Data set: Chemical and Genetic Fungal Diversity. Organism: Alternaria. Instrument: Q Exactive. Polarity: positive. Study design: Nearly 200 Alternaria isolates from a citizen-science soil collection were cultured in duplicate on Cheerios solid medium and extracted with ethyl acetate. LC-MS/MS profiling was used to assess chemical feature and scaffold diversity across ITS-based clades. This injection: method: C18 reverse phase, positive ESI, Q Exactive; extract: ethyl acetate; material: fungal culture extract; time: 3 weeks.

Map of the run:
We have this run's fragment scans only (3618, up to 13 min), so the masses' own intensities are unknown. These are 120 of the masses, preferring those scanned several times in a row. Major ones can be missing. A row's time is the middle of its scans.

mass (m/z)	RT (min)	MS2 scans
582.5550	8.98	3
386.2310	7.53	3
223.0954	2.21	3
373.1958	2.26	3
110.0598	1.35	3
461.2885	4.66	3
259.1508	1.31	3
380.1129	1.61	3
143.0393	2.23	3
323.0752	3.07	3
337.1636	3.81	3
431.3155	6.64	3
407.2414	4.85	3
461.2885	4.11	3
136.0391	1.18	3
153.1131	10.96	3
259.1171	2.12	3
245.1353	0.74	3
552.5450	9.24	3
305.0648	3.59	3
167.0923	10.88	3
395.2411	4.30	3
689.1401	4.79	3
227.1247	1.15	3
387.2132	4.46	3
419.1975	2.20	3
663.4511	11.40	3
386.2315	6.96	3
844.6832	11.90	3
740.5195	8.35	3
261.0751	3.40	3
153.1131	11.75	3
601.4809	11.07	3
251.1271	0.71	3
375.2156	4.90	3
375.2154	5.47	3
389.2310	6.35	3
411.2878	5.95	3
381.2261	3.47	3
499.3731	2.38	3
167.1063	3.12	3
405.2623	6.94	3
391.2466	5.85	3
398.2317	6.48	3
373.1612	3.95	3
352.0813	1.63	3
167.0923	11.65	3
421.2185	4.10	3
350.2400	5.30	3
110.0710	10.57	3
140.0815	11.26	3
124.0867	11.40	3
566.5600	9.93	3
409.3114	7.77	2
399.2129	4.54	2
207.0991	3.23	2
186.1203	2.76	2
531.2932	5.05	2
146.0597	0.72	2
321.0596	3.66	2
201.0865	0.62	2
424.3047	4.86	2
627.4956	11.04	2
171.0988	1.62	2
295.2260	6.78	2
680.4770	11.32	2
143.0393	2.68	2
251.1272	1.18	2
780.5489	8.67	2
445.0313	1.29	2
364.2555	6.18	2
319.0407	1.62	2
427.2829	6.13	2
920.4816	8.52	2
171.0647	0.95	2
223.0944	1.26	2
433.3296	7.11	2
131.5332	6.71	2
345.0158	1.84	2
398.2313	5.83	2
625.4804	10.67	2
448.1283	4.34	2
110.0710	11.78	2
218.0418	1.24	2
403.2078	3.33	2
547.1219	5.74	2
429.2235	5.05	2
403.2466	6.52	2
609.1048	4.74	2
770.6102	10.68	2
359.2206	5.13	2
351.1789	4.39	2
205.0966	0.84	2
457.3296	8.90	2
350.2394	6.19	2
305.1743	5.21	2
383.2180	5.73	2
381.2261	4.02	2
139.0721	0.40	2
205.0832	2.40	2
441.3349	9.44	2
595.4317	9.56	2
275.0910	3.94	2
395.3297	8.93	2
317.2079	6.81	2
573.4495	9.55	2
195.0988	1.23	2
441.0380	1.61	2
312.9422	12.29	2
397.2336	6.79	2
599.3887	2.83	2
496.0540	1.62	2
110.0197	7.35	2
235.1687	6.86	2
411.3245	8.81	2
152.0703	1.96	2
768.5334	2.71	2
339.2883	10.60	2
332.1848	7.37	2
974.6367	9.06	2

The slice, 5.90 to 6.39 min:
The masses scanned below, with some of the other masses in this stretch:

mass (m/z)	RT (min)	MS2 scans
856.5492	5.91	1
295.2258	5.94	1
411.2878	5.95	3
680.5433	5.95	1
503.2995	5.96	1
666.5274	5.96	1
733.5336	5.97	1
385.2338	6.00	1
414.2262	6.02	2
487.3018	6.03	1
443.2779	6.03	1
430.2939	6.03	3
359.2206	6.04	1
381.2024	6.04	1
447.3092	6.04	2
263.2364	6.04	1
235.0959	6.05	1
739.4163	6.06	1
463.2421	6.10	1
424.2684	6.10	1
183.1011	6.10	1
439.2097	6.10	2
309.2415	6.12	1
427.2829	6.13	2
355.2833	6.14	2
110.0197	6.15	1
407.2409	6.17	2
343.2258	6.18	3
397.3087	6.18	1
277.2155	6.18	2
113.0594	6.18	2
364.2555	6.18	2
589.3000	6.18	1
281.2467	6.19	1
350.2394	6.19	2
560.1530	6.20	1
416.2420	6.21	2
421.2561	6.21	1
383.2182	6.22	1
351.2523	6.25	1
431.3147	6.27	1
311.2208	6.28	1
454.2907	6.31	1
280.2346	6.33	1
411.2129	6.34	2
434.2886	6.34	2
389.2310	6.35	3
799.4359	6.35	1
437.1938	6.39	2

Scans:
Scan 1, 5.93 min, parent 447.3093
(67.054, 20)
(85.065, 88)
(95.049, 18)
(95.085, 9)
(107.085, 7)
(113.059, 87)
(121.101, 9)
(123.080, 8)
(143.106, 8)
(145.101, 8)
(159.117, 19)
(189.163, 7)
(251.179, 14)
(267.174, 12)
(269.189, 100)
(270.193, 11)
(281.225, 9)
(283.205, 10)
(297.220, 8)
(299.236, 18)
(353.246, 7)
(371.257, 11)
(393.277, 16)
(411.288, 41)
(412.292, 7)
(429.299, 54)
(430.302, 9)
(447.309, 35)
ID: Composition C27H43O5+; not identified further. Estimated probability 1.00. Class: Steroids and steroid derivatives.
Annotated peaks:
m/z 67.054 C5H7+
m/z 85.065 C5H9O+
m/z 95.049 C6H7O+
m/z 95.085 C7H11+
m/z 107.085 C8H11+
m/z 113.059 C6H9O2+
m/z 123.080 C8H11O+
m/z 143.106 C8H15O2+
m/z 145.101 C11H13+
m/z 159.117 C12H15+
m/z 189.163 C14H21+
m/z 269.189 C19H25O+
m/z 281.225 C21H29+
m/z 283.205 C20H27O+
m/z 297.220 C21H29O+
m/z 299.236 C21H31O+
m/z 353.246 C24H33O2+
m/z 371.257 C24H35O3+ loss of C3H8O2
m/z 393.277 C27H37O2+ loss of 3 H2O
m/z 411.288 C27H39O3+ loss of 2 H2O
m/z 429.299 C27H41O4+ loss of H2O
m/z 447.309 C27H43O5+ precursor

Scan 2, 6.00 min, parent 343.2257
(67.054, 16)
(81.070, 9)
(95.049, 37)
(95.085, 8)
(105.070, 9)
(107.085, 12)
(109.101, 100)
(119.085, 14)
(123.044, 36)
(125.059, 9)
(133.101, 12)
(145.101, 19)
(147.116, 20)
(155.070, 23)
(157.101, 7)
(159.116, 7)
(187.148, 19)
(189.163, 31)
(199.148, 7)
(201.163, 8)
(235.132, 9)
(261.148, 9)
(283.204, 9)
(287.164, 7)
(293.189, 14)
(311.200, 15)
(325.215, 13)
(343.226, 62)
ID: Composition C22H31O3+; not identified further. Estimated probability 1.00. Class: Prenol lipids.
Annotated peaks:
m/z 67.054 C5H7+
m/z 81.070 C6H9+
m/z 95.049 C6H7O+
m/z 95.085 C7H11+
m/z 105.070 C8H9+
m/z 107.085 C8H11+
m/z 109.101 C8H13+
m/z 119.085 C9H11+
m/z 123.044 C7H7O2+
m/z 125.059 C7H9O2+
m/z 133.101 C10H13+
m/z 145.101 C11H13+
m/z 147.116 C11H15+
m/z 155.070 C8H11O3+
m/z 157.101 C12H13+
m/z 159.116 C12H15+
m/z 187.148 C14H19+
m/z 189.163 C14H21+
m/z 199.148 C15H19+
m/z 201.163 C15H21+
m/z 235.132 C14H19O3+
m/z 261.148 C16H21O3+ loss of C6H10
m/z 283.204 C20H27O+ loss of C2H4O2
m/z 287.164 C18H23O3+ loss of C4H8
m/z 293.189 C21H25O+
m/z 311.200 C21H27O2+ loss of CH4O
m/z 325.215 C22H29O2+ loss of H2O
m/z 343.226 C22H31O3+ precursor

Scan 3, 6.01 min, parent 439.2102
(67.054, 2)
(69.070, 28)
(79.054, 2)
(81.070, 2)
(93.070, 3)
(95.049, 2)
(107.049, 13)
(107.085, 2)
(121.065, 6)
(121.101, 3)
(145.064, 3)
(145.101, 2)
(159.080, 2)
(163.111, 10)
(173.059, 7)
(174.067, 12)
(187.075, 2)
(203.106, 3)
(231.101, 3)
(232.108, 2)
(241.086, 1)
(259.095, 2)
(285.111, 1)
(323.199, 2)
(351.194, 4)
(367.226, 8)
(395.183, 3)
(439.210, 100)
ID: Composition C26H31O6+; not identified further. Estimated probability 0.97.
Annotated peaks:
m/z 67.054 C5H7+
m/z 69.070 C5H9+
m/z 79.054 C6H7+
m/z 81.070 C6H9+
m/z 93.070 C7H9+
m/z 95.049 C6H7O+
m/z 107.049 C7H7O+
m/z 107.085 C8H11+
m/z 121.065 C8H9O+
m/z 145.064 C10H9O+
m/z 145.101 C11H13+
m/z 159.080 C11H11O+
m/z 163.111 C11H15O+
m/z 173.059 C11H9O2+
m/z 174.067 C11H10O2+•
m/z 187.075 C12H11O2+
m/z 203.106 C13H15O2+
m/z 231.101 C14H15O3+
m/z 241.086 C15H13O3+
m/z 285.111 C17H17O4+
m/z 323.199 C22H27O2+
m/z 351.194 C23H27O3+ loss of C3H4O3
m/z 367.226 C24H31O3+ loss of C2O3
m/z 395.183 C24H27O5+ loss of C2H4O
m/z 439.210 C26H31O6+ precursor

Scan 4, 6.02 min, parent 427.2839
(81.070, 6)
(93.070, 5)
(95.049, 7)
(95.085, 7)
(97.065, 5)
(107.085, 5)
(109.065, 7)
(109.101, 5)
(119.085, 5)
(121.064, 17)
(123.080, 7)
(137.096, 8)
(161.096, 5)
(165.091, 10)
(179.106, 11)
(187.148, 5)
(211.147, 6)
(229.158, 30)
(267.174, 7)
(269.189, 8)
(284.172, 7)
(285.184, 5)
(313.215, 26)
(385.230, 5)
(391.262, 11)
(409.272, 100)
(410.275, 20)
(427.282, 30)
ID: Composition C27H39O4+; not identified further. Estimated probability 1.00.
Annotated peaks:
m/z 81.070 C6H9+
m/z 93.070 C7H9+
m/z 95.049 C6H7O+
m/z 95.085 C7H11+
m/z 97.065 C6H9O+
m/z 107.085 C8H11+
m/z 109.065 C7H9O+
m/z 109.101 C8H13+
m/z 119.085 C9H11+
m/z 121.064 C8H9O+
m/z 123.080 C8H11O+
m/z 137.096 C9H13O+
m/z 161.096 C11H13O+
m/z 165.091 C10H13O2+
m/z 179.106 C11H15O2+
m/z 187.148 C14H19+
m/z 211.147 C16H19+
m/z 229.158 C16H21O+
m/z 267.174 C19H23O+
m/z 269.189 C19H25O+
m/z 285.184 C19H25O2+
m/z 313.215 C21H29O2+
m/z 391.262 C27H35O2+ loss of 2 H2O
m/z 409.272 C27H37O3+ loss of H2O
m/z 427.282 C27H39O4+ precursor

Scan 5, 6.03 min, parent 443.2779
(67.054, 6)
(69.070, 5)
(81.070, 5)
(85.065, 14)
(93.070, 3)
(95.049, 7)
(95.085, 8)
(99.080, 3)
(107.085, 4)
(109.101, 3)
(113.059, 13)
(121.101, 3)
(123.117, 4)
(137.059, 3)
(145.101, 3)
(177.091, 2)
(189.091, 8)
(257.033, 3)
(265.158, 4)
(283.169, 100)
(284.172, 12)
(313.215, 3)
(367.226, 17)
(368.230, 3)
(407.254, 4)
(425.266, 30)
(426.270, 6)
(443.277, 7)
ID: Composition C27H39O5+; not identified further. Estimated probability 1.00.
Annotated peaks:
m/z 67.054 C5H7+
m/z 69.070 C5H9+
m/z 81.070 C6H9+
m/z 85.065 C5H9O+
m/z 95.049 C6H7O+
m/z 95.085 C7H11+
m/z 107.085 C8H11+
m/z 113.059 C6H9O2+
m/z 189.091 C12H13O2+
m/z 265.158 C19H21O+
m/z 283.169 C19H23O2+
m/z 367.226 C24H31O3+ loss of C3H8O2
m/z 425.266 C27H37O4+ loss of H2O
m/z 443.277 C27H39O5+ precursor

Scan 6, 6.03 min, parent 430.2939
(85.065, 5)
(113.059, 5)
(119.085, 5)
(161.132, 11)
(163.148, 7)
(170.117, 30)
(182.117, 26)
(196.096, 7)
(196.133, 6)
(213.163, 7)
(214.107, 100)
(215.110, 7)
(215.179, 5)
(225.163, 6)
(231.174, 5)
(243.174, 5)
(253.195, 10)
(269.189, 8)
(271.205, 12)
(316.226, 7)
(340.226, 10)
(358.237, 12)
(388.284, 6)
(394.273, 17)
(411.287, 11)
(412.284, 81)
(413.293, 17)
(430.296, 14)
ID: C26H39NO4, [M+H]+, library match (level 2). SMILES CCC(C)c1c(O)c(C(=O)C2C3C(C)CC(C)CC3C=CC2C2(C)OC2C)c(O)n1C No standard was run, so an isomer is possible.
Annotated peaks:
m/z 119.085 C9H11+
m/z 161.132 C12H17+
m/z 163.148 C12H19+
m/z 170.117 C9H16NO2+
m/z 182.117 C10H16NO2+
m/z 196.096 C10H14NO3+
m/z 196.133 C11H18NO2+
m/z 213.163 C16H21+
m/z 214.107 C10H16NO4+
m/z 215.179 C16H23+
m/z 225.163 C17H21+
m/z 231.174 C16H23O+
m/z 243.174 C17H23O+
m/z 316.226 C20H30NO2+
m/z 340.226 C22H30NO2+ loss of C4H10O2
m/z 358.237 C22H32NO3+ loss of C4H8O
m/z 388.284 C24H38NO3+ loss of C2H2O
m/z 394.273 C26H36NO2+ loss of 2 H2O
m/z 412.284 C26H38NO3+ loss of H2O
m/z 430.296 C26H40NO4+ precursor

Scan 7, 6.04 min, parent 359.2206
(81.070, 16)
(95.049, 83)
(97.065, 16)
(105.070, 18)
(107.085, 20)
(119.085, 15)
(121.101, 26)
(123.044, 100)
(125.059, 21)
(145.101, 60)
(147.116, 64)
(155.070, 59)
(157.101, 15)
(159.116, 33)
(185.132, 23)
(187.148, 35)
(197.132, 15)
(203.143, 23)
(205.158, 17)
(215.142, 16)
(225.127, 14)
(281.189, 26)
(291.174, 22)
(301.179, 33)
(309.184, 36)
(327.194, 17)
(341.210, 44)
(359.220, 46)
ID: Composition C22H31O4+; not identified further. Estimated probability 1.00.
Annotated peaks:
m/z 81.070 C6H9+
m/z 95.049 C6H7O+
m/z 97.065 C6H9O+
m/z 105.070 C8H9+
m/z 107.085 C8H11+
m/z 119.085 C9H11+
m/z 123.044 C7H7O2+
m/z 125.059 C7H9O2+
m/z 145.101 C11H13+
m/z 147.116 C11H15+
m/z 155.070 C8H11O3+
m/z 157.101 C12H13+
m/z 159.116 C12H15+
m/z 185.132 C14H17+
m/z 187.148 C14H19+
m/z 197.132 C15H17+
m/z 203.143 C14H19O+
m/z 205.158 C14H21O+
m/z 215.142 C15H19O+
m/z 225.127 C16H17O+
m/z 281.189 C20H25O+ loss of C2H6O3
m/z 291.174 C21H23O+
m/z 301.179 C19H25O3+ loss of C3H6O
m/z 309.184 C21H25O2+
m/z 327.194 C21H27O3+ loss of CH4O
m/z 341.210 C22H29O3+ loss of H2O
m/z 359.220 C22H31O4+ precursor

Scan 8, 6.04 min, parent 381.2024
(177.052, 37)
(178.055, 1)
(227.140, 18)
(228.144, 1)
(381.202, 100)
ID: Ion C22H30NaO4+, likely [M+Na]+ of C22H30O4; structure open. Estimated probability 0.99.
Annotated peaks:
m/z 177.052 C8H10NaO3+
m/z 227.140 C14H20NaO+
m/z 381.202 C22H30NaO4+ precursor

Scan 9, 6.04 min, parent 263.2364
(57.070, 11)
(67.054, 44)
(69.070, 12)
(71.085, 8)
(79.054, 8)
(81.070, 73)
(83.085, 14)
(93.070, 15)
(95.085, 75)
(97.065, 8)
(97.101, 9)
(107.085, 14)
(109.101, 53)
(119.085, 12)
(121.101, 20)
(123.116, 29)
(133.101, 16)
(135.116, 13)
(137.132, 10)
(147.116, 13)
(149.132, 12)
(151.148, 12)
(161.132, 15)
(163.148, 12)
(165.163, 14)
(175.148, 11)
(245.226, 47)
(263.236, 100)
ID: Composition C18H31O+; not identified further. Estimated probability 1.00. Class: Fatty Acyls.
Annotated peaks:
m/z 57.070 C4H9+
m/z 67.054 C5H7+
m/z 69.070 C5H9+
m/z 71.085 C5H11+
m/z 79.054 C6H7+
m/z 81.070 C6H9+
m/z 83.085 C6H11+
m/z 93.070 C7H9+
m/z 95.085 C7H11+
m/z 97.065 C6H9O+
m/z 97.101 C7H13+
m/z 107.085 C8H11+
m/z 109.101 C8H13+
m/z 119.085 C9H11+
m/z 123.116 C9H15+
m/z 133.101 C10H13+
m/z 135.116 C10H15+
m/z 137.132 C10H17+
m/z 147.116 C11H15+
m/z 149.132 C11H17+
m/z 151.148 C11H19+
m/z 161.132 C12H17+
m/z 163.148 C12H19+
m/z 165.163 C12H21+ loss of C6H10O
m/z 175.148 C13H19+ loss of C5H12O
m/z 245.226 C18H29+ loss of H2O
m/z 263.236 C18H31O+ precursor

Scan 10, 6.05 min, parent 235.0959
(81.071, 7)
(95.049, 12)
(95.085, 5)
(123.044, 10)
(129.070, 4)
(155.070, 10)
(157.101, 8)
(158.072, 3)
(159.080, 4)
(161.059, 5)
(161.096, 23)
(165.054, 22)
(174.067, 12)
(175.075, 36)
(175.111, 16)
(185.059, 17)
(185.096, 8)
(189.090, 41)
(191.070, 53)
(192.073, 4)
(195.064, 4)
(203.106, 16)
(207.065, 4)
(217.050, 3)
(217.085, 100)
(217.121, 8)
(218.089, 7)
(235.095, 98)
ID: Ion C13H15O4+, likely [M+H]+ of C13H14O4; structure open. Estimated probability 0.82.
Annotated peaks:
m/z 95.049 C6H7O+
m/z 95.085 C7H11+
m/z 123.044 C7H7O2+
m/z 129.070 C10H9+
m/z 155.070 C8H11O3+ loss of C5H4O
m/z 157.101 C12H13+ loss of CH2O4
m/z 159.080 C11H11O+ loss of C2H4O3
m/z 161.059 C10H9O2+ loss of C3H6O2
m/z 161.096 C11H13O+ loss of C2H2O3
m/z 165.054 C9H9O3+ loss of C4H6O
m/z 174.067 C11H10O2+•
m/z 175.075 C11H11O2+ loss of C2H4O2
m/z 185.059 C12H9O2+
m/z 189.090 C12H13O2+ loss of CH2O2
m/z 191.070 C11H11O3+ loss of C2H4O
m/z 195.064 C10H11O4+ loss of C3H4
m/z 207.065 C11H11O4+ loss of C2H4
m/z 217.085 C13H13O3+ loss of H2O
m/z 235.095 C13H15O4+ precursor

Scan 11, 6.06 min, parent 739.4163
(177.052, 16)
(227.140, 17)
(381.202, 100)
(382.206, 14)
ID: Comes out with scan 8, and the two masses fit one molecule, C22H30O4, as [M+Na]+ there and [2M+Na]+ here. That would make the ion C44H60NaO8+.
Annotated peaks:
m/z 177.052 C8H10NaO3+
m/z 227.140 C14H20NaO+
m/z 381.202 C22H30NaO4+

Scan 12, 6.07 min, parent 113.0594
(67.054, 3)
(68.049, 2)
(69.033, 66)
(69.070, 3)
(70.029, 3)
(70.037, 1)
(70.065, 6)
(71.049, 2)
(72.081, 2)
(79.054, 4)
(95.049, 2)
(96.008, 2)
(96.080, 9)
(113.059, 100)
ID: Composition C6H9O2+; not identified further. Estimated probability 1.00.
Annotated peaks:
m/z 67.054 C5H7+ loss of CH2O2
m/z 69.033 C4H5O+ loss of C2H4O
m/z 69.070 C5H9+ loss of CO2
m/z 113.059 C6H9O2+ precursor
Structure candidates for C6H10O3 [M+H-H2O]+, most likely first:
39% (Hydroxyethyl)methacrylate, C=C(C)C(=O)OCCO
61% none of these

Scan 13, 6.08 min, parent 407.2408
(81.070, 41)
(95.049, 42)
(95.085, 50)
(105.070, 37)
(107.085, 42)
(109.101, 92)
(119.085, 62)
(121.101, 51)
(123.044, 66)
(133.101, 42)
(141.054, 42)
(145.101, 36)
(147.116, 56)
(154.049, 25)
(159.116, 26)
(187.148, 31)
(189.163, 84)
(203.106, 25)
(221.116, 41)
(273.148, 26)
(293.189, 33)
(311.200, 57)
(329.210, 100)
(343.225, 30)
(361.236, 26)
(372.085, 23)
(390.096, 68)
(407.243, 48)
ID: Ion C23H35O6+, likely [M+H]+ of C23H34O6; structure open. Estimated probability 0.93. Class: Prenol lipids.
Annotated peaks:
m/z 81.070 C6H9+
m/z 95.049 C6H7O+
m/z 95.085 C7H11+
m/z 105.070 C8H9+
m/z 107.085 C8H11+
m/z 109.101 C8H13+
m/z 119.085 C9H11+
m/z 123.044 C7H7O2+
m/z 133.101 C10H13+
m/z 141.054 C7H9O3+
m/z 145.101 C11H13+
m/z 147.116 C11H15+
m/z 159.116 C12H15+
m/z 187.148 C14H19+
m/z 189.163 C14H21+
m/z 203.106 C13H15O2+
m/z 221.116 C13H17O3+
m/z 273.148 C17H21O3+
m/z 293.189 C21H25O+
m/z 311.200 C21H27O2+
m/z 329.210 C21H29O3+ loss of C2H6O3
m/z 343.225 C22H31O3+ loss of CH2O2 + H2O
m/z 361.236 C22H33O4+ loss of CH2O2
m/z 407.243 C23H35O6+ precursor

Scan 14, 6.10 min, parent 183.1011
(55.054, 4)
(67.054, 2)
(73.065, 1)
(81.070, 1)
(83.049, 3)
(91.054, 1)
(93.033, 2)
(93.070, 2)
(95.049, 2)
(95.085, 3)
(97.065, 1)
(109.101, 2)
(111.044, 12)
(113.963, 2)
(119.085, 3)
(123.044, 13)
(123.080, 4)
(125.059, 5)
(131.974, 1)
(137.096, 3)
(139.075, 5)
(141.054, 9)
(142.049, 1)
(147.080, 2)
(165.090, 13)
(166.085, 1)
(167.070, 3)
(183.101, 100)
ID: Ion C10H15O3+, likely [M+H]+ of C10H14O3; structure open. Estimated probability 0.87.
Annotated peaks:
m/z 55.054 C4H7+
m/z 67.054 C5H7+
m/z 73.065 C4H9O+
m/z 81.070 C6H9+
m/z 83.049 C5H7O+
m/z 91.054 C7H7+ loss of C3H8O3
m/z 93.033 C6H5O+ loss of C4H10O2
m/z 93.070 C7H9+ loss of C3H6O3
m/z 95.049 C6H7O+ loss of C4H8O2
m/z 95.085 C7H11+ loss of C3H4O3
m/z 97.065 C6H9O+ loss of C4H6O2
m/z 109.101 C8H13+ loss of C2H2O3
m/z 111.044 C6H7O2+ loss of C4H8O
m/z 119.085 C9H11+ loss of CH2O2 + H2O
m/z 123.044 C7H7O2+ loss of C3H8O
m/z 123.080 C8H11O+ loss of C2H4O2
m/z 125.059 C7H9O2+ loss of C3H6O
m/z 137.096 C9H13O+ loss of CH2O2
m/z 139.075 C8H11O2+ loss of C2H4O
m/z 141.054 C7H9O3+ loss of C3H6
m/z 147.080 C10H11O+ loss of 2 H2O
m/z 165.090 C10H13O2+ loss of H2O
m/z 167.070 C9H11O3+ loss of CH4
m/z 183.101 C10H15O3+ precursor

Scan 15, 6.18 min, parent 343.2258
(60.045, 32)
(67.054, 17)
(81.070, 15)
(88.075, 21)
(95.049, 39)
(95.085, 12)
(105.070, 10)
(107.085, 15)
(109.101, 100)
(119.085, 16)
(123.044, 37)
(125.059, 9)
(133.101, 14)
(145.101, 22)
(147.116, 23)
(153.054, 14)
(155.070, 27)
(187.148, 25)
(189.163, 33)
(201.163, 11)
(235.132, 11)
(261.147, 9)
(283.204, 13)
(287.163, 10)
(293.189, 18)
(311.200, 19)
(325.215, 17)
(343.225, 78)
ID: Composition C22H31O3+; not identified further. Estimated probability 1.00.
Annotated peaks:
m/z 67.054 C5H7+
m/z 81.070 C6H9+
m/z 95.049 C6H7O+
m/z 95.085 C7H11+
m/z 105.070 C8H9+
m/z 107.085 C8H11+
m/z 109.101 C8H13+
m/z 119.085 C9H11+
m/z 123.044 C7H7O2+
m/z 125.059 C7H9O2+
m/z 133.101 C10H13+
m/z 145.101 C11H13+
m/z 147.116 C11H15+
m/z 153.054 C8H9O3+
m/z 155.070 C8H11O3+
m/z 187.148 C14H19+
m/z 189.163 C14H21+
m/z 201.163 C15H21+
m/z 235.132 C14H19O3+
m/z 261.147 C16H21O3+ loss of C6H10
m/z 283.204 C20H27O+ loss of C2H4O2
m/z 287.163 C18H23O3+ loss of C4H8
m/z 293.189 C21H25O+
m/z 311.200 C21H27O2+ loss of CH4O
m/z 325.215 C22H29O2+ loss of H2O
m/z 343.225 C22H31O3+ precursor

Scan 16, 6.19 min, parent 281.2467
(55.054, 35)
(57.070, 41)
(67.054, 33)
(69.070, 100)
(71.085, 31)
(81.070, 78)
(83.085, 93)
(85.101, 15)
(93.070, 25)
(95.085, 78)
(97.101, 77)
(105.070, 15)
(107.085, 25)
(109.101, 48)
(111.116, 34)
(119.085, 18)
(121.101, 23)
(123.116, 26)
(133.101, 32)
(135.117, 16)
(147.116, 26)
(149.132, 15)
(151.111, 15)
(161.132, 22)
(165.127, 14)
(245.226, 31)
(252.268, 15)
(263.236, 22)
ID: Composition C18H33O2+; not identified further. Estimated probability 1.00. Class: Fatty Acyls.
Annotated peaks:
m/z 55.054 C4H7+
m/z 57.070 C4H9+
m/z 67.054 C5H7+
m/z 69.070 C5H9+
m/z 71.085 C5H11+
m/z 81.070 C6H9+
m/z 83.085 C6H11+
m/z 85.101 C6H13+
m/z 93.070 C7H9+
m/z 95.085 C7H11+
m/z 97.101 C7H13+
m/z 105.070 C8H9+
m/z 107.085 C8H11+
m/z 109.101 C8H13+
m/z 111.116 C8H15+
m/z 119.085 C9H11+
m/z 123.116 C9H15+
m/z 133.101 C10H13+
m/z 135.117 C10H15+
m/z 147.116 C11H15+
m/z 149.132 C11H17+
m/z 151.111 C10H15O+
m/z 165.127 C11H17O+
m/z 245.226 C18H29+ loss of 2 H2O
m/z 263.236 C18H31O+ loss of H2O

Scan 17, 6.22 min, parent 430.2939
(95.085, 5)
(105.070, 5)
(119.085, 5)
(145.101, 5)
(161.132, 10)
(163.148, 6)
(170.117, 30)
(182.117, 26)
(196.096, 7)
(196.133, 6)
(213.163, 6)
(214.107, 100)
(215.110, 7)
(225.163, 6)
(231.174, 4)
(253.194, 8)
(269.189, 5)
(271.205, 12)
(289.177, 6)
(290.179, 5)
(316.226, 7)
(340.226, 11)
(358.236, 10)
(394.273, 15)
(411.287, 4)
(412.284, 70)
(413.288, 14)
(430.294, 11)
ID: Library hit: CCC(C)c1c(O)c(C(=O)C2C3C(C)CC(C)CC3C=CC2C2(C)OC2C)c(O)n1C; C26H39NO4; [M+H]+. No standard was run, so an isomer is possible.
Annotated peaks:
m/z 95.085 C7H11+
m/z 105.070 C8H9+
m/z 119.085 C9H11+
m/z 145.101 C11H13+
m/z 161.132 C12H17+
m/z 163.148 C12H19+
m/z 170.117 C9H16NO2+
m/z 182.117 C10H16NO2+
m/z 196.096 C10H14NO3+
m/z 196.133 C11H18NO2+
m/z 213.163 C16H21+
m/z 214.107 C10H16NO4+
m/z 225.163 C17H21+
m/z 231.174 C16H23O+
m/z 316.226 C20H30NO2+
m/z 340.226 C22H30NO2+ loss of C4H10O2
m/z 358.236 C22H32NO3+ loss of C4H8O
m/z 394.273 C26H36NO2+ loss of 2 H2O
m/z 412.284 C26H38NO3+ loss of H2O
m/z 430.294 C26H40NO4+ precursor

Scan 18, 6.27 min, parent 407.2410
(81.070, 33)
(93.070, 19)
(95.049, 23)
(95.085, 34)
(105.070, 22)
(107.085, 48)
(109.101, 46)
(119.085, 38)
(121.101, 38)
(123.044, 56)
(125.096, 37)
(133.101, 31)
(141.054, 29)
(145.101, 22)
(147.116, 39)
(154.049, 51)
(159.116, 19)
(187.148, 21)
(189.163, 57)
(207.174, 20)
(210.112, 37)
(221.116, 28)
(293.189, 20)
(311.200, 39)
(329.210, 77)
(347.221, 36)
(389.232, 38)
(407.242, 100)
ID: Composition C23H35O6+; not identified further. Estimated probability 0.98.
Annotated peaks:
m/z 81.070 C6H9+
m/z 93.070 C7H9+
m/z 95.049 C6H7O+
m/z 95.085 C7H11+
m/z 105.070 C8H9+
m/z 107.085 C8H11+
m/z 109.101 C8H13+
m/z 119.085 C9H11+
m/z 123.044 C7H7O2+
m/z 125.096 C8H13O+
m/z 133.101 C10H13+
m/z 141.054 C7H9O3+
m/z 145.101 C11H13+
m/z 147.116 C11H15+
m/z 159.116 C12H15+
m/z 187.148 C14H19+
m/z 189.163 C14H21+
m/z 207.174 C14H23O+
m/z 221.116 C13H17O3+
m/z 293.189 C21H25O+
m/z 311.200 C21H27O2+
m/z 329.210 C21H29O3+ loss of C2H6O3
m/z 347.221 C21H31O4+ loss of C2H4O2
m/z 389.232 C23H33O5+ loss of H2O
m/z 407.242 C23H35O6+ precursor

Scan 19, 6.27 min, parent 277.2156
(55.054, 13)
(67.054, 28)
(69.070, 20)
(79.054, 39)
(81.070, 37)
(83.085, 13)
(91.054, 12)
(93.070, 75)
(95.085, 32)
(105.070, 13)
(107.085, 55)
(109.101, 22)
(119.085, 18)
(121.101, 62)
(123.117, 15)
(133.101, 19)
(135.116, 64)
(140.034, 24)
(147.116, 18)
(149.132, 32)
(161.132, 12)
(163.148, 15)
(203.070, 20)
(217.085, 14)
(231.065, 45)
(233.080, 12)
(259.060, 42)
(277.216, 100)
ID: Composition C18H29O2+; not identified further. Estimated probability 1.00.
Annotated peaks:
m/z 55.054 C4H7+
m/z 67.054 C5H7+
m/z 69.070 C5H9+
m/z 79.054 C6H7+
m/z 81.070 C6H9+
m/z 83.085 C6H11+
m/z 91.054 C7H7+
m/z 93.070 C7H9+
m/z 95.085 C7H11+
m/z 105.070 C8H9+
m/z 107.085 C8H11+
m/z 109.101 C8H13+
m/z 119.085 C9H11+
m/z 123.117 C9H15+
m/z 133.101 C10H13+
m/z 135.116 C10H15+
m/z 147.116 C11H15+
m/z 149.132 C11H17+
m/z 161.132 C12H17+
m/z 163.148 C12H19+
m/z 277.216 C18H29O2+ precursor

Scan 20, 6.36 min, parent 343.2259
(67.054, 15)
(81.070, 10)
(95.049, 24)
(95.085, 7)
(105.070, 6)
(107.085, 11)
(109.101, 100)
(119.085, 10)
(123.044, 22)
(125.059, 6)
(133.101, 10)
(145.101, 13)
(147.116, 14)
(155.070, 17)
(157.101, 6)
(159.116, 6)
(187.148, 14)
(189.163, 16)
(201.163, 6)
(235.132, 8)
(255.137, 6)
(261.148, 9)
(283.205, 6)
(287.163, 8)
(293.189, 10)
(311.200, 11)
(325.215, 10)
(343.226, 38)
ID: Composition C22H31O3+; not identified further. Estimated probability 1.00. Class: Prenol lipids.
Annotated peaks:
m/z 67.054 C5H7+
m/z 81.070 C6H9+
m/z 95.049 C6H7O+
m/z 95.085 C7H11+
m/z 105.070 C8H9+
m/z 107.085 C8H11+
m/z 109.101 C8H13+
m/z 119.085 C9H11+
m/z 123.044 C7H7O2+
m/z 125.059 C7H9O2+
m/z 133.101 C10H13+
m/z 145.101 C11H13+
m/z 147.116 C11H15+
m/z 155.070 C8H11O3+
m/z 157.101 C12H13+
m/z 159.116 C12H15+
m/z 187.148 C14H19+
m/z 189.163 C14H21+
m/z 201.163 C15H21+
m/z 235.132 C14H19O3+
m/z 255.137 C17H19O2+ loss of C5H12O
m/z 261.148 C16H21O3+ loss of C6H10
m/z 283.205 C20H27O+ loss of C2H4O2
m/z 287.163 C18H23O3+ loss of C4H8
m/z 293.189 C21H25O+
m/z 311.200 C21H27O2+ loss of CH4O
m/z 325.215 C22H29O2+ loss of H2O
m/z 343.226 C22H31O3+ precursor

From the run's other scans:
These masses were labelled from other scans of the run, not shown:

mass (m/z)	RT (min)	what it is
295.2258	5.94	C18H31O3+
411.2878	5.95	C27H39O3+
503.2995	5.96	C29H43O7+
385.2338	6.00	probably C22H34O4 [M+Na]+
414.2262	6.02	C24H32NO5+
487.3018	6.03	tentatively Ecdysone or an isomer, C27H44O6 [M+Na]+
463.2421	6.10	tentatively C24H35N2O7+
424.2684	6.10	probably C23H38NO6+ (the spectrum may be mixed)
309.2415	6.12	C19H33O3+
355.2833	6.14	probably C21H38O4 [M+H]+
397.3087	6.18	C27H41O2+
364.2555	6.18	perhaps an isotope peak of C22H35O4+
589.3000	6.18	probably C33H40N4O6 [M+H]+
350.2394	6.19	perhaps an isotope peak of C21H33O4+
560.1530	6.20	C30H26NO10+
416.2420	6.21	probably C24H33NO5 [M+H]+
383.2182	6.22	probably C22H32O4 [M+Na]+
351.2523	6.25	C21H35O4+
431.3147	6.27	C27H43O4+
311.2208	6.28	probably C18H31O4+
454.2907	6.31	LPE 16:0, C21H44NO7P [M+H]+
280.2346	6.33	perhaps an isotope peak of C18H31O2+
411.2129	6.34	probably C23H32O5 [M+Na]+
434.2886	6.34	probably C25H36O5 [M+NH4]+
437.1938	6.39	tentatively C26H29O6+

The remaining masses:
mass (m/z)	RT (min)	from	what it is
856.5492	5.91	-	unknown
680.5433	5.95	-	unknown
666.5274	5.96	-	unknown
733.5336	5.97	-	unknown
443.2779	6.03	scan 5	C27H39O5+
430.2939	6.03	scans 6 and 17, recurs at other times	putatively CCC(C)c1c(O)c(C(=O)C2C3C(C)CC(C)CC3C=CC2C2(C)OC2C)c(O)n1C, C26H39NO4 [M+H]+ (perhaps background, or a peak's tail)
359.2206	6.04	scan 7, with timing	probably [M+H]+ of the molecule that gives 381.2024 (C22H30O4)
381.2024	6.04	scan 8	probably C22H30O4 [M+Na]+
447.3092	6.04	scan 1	C27H43O5+
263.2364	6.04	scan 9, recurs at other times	C18H31O+ (perhaps background, or a peak's tail)
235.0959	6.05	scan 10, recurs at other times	probably C13H14O4 [M+H]+ (perhaps background, or a peak's tail)
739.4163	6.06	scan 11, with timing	probably [2M+Na]+ of the molecule that gives 381.2024 (C22H30O4)
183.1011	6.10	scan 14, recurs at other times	probably C10H14O3 [M+H]+ (perhaps background, or a peak's tail)
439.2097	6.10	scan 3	C26H31O6+
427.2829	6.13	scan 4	C27H39O4+
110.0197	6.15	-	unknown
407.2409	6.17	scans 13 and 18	probably C23H34O6 [M+H]+
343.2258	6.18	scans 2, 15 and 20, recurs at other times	C22H31O3+ (perhaps background, or a peak's tail)
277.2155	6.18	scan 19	C18H29O2+
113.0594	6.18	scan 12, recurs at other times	C6H9O2+ (perhaps background, or a peak's tail)
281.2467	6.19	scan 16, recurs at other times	C18H33O2+ (perhaps background, or a peak's tail)
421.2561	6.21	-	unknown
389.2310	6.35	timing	probably [M+H]+ of the molecule that gives 411.2129 (C23H32O5)
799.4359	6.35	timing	probably [2M+Na]+ of the molecule that gives 411.2129 (C23H32O5)

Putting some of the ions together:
- At 6.04 min, 3 masses probably come from one molecule, C22H30O4: 381.2024 [M+Na]+, 359.2206 [M+H]+ and 739.4163 [2M+Na]+.
- At 6.34 min, 3 masses probably come from one molecule, C23H32O5: 411.2129 [M+Na]+, 389.2310 [M+H]+ and 799.4359 [2M+Na]+.